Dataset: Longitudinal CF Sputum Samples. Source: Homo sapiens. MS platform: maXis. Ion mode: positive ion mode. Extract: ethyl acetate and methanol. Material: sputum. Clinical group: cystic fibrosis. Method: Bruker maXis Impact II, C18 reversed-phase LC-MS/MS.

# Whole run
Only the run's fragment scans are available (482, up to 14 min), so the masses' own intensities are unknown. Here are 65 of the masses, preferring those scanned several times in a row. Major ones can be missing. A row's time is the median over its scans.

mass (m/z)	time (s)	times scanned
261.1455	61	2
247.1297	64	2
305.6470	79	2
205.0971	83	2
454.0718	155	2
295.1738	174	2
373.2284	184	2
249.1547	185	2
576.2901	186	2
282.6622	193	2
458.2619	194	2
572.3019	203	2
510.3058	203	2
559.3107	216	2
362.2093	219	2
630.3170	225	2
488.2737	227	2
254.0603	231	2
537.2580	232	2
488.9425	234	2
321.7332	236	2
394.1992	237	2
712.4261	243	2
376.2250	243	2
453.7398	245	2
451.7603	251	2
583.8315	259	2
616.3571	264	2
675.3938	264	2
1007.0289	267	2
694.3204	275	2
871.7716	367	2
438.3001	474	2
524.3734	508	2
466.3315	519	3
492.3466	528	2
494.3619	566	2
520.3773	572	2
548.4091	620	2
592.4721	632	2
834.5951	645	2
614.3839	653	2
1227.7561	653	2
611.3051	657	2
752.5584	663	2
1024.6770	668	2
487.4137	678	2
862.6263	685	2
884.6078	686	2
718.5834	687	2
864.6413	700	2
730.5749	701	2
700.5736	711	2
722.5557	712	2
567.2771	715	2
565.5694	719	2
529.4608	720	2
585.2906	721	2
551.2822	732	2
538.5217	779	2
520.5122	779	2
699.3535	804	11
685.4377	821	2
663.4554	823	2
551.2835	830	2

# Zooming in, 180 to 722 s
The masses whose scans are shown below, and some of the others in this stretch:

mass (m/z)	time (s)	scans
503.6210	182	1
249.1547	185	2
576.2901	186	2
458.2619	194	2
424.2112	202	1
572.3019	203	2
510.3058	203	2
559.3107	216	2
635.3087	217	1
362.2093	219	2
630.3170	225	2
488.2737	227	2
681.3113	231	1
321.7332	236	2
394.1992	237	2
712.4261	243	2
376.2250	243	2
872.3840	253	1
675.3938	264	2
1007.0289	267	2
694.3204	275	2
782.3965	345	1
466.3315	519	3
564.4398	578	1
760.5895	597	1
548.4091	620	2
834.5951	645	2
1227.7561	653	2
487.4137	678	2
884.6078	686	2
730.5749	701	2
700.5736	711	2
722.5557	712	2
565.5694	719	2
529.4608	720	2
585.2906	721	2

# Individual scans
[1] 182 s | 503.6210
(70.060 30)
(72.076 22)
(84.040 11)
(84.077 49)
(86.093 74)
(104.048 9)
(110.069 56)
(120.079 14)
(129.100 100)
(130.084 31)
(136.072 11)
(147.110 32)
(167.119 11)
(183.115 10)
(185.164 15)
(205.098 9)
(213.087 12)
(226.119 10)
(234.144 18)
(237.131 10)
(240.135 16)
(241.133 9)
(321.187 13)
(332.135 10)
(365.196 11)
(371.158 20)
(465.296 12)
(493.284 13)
Fragments with one fitting formula: 167.119 C9H15N2O+.

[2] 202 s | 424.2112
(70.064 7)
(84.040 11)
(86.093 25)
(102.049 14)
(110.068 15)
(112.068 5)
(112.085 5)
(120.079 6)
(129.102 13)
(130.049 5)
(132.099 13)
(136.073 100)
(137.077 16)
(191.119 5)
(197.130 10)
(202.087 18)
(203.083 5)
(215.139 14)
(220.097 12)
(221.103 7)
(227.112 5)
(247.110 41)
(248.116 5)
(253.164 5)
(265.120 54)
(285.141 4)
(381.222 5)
C20H30N3O7+; most likely C20H29N3O7 as [M+H]+. No structure assigned.
Chance of each structure for C20H29N3O7 [M+H]+: Glu-Tyr-Ile, CCC(C)C(NC(=O)C(Cc1ccc(O)cc1)NC(=O)C(N)CCC(=O)O)C(=O)O, p=6%; Glu-Tyr-Leu, CC(C)CC(NC(=O)C(Cc1ccc(O)cc1)NC(=O)C(N)CCC(=O)O)C(=O)O, p=5%; something else, p=89%
Assigned peaks: 191.119 = C11H15N2O+; 197.130 = C10H17N2O2+; 202.087 = C12H12NO2+; 220.097 = C12H14NO3+; 221.103 = C9H17O6+; 247.110 = C13H15N2O3+; 265.120 = C13H17N2O4+

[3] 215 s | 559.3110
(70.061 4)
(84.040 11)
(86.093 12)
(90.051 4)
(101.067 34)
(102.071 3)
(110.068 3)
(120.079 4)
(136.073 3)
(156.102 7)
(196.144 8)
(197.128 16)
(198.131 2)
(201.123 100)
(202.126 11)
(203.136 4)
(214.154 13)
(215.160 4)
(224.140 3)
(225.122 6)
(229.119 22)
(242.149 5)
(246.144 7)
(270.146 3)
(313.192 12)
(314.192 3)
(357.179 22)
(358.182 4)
C24H43N6O9+; most likely C24H42N6O9 as [M+H]+. No structure assigned.
Chance of each structure for C24H42N6O9 [M+H]+: CC(C)CC(NC(=O)C(N)CC(=O)O)C(=O)NC(CCC(N)=O)C(=O)NC(CC(C)C)C(=O)NC(C)C(=O)O (in silico), p=10%; something else, p=90%
Assigned peaks: 156.102 = C8H14NO2+; 196.144 = C10H18N3O+; 197.128 = C8H15N5O+•; 229.119 = C10H17N2O4+; 357.179 = C15H25N4O6+

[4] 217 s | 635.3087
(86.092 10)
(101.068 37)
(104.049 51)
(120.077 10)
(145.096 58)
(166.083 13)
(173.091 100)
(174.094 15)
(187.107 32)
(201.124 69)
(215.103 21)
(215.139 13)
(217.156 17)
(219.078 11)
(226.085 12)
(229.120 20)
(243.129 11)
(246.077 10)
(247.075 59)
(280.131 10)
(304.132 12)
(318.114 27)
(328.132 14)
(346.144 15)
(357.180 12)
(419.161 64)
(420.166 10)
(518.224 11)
Fragments with one fitting formula: 104.049 C7H6N+.

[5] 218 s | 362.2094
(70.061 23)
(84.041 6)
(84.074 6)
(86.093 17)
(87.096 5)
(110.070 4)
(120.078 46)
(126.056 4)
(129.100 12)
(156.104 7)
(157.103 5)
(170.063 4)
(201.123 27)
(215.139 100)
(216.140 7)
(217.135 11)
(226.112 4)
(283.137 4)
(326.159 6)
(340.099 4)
[M+H]+ of C19H27N3O4; a weak lead is Phe-Pro-Val, CC(C)C(NC(=O)C1CCCN1C(=O)C(N)Cc1ccccc1)C(=O)O or something close to it.
Assigned peaks: 126.056 = C6H8NO2+; 157.103 = C12H13+; 215.139 = C10H19N2O3+; 217.135 = C13H17N2O+

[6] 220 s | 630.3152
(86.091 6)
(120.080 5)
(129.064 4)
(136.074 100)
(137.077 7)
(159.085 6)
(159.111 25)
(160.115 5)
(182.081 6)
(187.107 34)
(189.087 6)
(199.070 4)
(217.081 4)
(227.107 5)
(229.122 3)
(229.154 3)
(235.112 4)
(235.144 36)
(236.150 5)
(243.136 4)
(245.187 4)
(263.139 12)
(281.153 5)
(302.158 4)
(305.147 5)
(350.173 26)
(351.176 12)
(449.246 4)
C31H44N5O9+; most likely C31H43N5O9 as [M+H]+. No structure assigned.
Chance of each structure for C31H43N5O9 [M+H]+: CC(C)C(NC(=O)C(N)Cc1ccc(O)cc1)C(=O)NC(CO)C(=O)NC(C(=O)NC(Cc1ccc(O)cc1)C(=O)O)C(C)C (in silico), p=11%; something else, p=89%
Assigned peaks: 189.087 = C7H13N2O4+; 235.144 = C13H19N2O2+; 245.187 = C12H25N2O3+; 305.147 = C11H21N4O6+; 350.173 = C17H24N3O5+

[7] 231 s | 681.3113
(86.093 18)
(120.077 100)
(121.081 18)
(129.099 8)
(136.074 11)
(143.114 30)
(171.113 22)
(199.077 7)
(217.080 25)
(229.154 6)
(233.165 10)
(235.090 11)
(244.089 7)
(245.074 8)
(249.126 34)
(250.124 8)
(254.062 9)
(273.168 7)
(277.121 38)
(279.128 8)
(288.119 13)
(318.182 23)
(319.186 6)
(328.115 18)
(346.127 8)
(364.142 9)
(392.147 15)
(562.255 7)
C30H45N6O12+; most likely C30H44N6O12 as [M+H]+. No structure assigned.
Assigned peaks: 171.113 = C8H15N2O2+; 199.077 = C13H11O2+; 217.080 = C6H11N5O4+•; 233.165 = C14H21N2O+; 245.074 = C4H13N4O8+; 249.126 = C13H17N2O3+; 250.124 = C17H16NO+; 273.168 = C10H21N6O3+; 277.121 = C15H13N6+; 288.119 = C11H18N3O6+; 318.182 = C17H24N3O3+; 346.127 = C13H20N3O8+; 392.147 = C18H22N3O7+; 562.255 = C26H36N5O9+

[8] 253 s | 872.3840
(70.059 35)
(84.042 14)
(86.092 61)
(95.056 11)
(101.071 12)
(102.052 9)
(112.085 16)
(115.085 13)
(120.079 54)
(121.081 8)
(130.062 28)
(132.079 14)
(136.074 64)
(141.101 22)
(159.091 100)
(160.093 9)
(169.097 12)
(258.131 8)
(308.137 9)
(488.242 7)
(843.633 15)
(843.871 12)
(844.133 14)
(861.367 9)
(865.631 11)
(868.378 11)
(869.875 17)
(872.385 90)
Fragments with one fitting formula: 101.071 C4H9N2O+.

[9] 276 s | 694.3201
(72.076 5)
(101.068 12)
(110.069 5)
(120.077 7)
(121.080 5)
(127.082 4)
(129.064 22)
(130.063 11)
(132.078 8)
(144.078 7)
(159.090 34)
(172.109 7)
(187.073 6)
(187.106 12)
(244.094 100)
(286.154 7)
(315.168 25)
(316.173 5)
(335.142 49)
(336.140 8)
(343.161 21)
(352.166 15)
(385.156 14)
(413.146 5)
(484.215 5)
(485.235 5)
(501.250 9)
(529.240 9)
C34H44N7O9+; most likely C34H43N7O9 as [M+H]+. No structure assigned.
Assigned peaks: 132.078 = C4H10N3O2+; 144.078 = C5H10N3O2+; 172.109 = C7H14N3O2+; 244.094 = C9H14N3O5+; 315.168 = C13H23N4O5+; 335.142 = C20H19N2O3+; 352.166 = C20H22N3O3+; 385.156 = C24H21N2O3+; 529.240 = C25H33N6O7+

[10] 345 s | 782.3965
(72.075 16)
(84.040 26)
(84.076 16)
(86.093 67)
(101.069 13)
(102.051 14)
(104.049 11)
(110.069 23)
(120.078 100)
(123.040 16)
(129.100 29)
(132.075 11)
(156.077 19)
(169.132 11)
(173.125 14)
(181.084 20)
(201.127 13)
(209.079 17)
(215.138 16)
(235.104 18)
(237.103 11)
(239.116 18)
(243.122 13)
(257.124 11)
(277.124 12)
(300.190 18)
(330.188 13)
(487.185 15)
Fragments with one fitting formula: 156.077 C6H10N3O2+, 104.049 C7H6N+.

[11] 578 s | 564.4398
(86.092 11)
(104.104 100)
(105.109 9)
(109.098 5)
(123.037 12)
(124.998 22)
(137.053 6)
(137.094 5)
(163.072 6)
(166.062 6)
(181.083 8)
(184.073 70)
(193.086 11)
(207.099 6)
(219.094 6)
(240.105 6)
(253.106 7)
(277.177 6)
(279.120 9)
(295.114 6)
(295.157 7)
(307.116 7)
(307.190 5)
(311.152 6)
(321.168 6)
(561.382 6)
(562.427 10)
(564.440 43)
The ion is C30H63NO6P+. A better scan would help confirm this. Much of the strong signal is not assigned to this ion.

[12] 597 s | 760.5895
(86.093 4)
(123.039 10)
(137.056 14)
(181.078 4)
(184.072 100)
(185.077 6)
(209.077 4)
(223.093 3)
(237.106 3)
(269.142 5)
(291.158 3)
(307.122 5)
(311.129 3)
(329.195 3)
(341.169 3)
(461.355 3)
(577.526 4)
The ion is C42H83NO8P+.

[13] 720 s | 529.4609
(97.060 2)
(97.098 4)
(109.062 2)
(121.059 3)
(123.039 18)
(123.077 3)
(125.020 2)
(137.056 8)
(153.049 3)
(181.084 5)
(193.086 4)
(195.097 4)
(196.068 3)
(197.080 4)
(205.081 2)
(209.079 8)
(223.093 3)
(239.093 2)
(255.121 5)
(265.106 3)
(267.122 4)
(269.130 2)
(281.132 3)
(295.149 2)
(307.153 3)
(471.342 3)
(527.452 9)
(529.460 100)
The ion is C33H62NaO3+. This ion alone may not settle the call.

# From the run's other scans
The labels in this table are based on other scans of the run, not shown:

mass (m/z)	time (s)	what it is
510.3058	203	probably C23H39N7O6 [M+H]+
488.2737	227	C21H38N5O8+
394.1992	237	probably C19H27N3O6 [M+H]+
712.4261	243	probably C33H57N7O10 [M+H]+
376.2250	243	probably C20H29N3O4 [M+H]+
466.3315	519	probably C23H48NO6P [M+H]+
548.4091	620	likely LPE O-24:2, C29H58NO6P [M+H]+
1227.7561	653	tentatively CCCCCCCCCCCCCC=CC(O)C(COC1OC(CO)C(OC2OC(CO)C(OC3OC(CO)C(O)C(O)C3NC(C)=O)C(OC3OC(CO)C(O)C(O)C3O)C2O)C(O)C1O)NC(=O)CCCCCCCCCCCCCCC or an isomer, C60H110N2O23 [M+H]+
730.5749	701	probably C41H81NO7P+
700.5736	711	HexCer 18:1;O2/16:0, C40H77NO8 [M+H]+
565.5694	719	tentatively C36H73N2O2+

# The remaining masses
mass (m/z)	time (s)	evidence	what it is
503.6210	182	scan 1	not assigned
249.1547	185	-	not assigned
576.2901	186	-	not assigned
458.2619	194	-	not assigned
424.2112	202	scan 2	probably C20H29N3O7 [M+H]+
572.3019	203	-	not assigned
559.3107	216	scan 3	probably C24H42N6O9 [M+H]+
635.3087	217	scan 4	not assigned
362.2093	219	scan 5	tentatively Phe-Pro-Val or an isomer, C19H27N3O4 [M+H]+
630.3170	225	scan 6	probably C31H43N5O9 [M+H]+
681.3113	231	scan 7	probably C30H44N6O12 [M+H]+
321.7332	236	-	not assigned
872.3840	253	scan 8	not assigned
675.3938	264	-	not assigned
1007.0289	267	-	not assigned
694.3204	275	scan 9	probably C34H43N7O9 [M+H]+
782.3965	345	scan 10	not assigned
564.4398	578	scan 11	probably C30H63NO6P+ (the spectrum may be mixed)
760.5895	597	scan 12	probably C42H83NO8P+
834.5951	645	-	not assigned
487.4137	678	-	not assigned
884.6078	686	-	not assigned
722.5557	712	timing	probably [M+Na]+ of the molecule that gives 700.5736 (HexCer 18:1;O2/16:0)
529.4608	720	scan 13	probably C33H62NaO3+
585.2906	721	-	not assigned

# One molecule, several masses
- At 711 s, 2 masses probably come from one molecule, HexCer 18:1;O2/16:0 (C40H77NO8): 700.5736 [M+H]+ and 722.5557 [M+Na]+.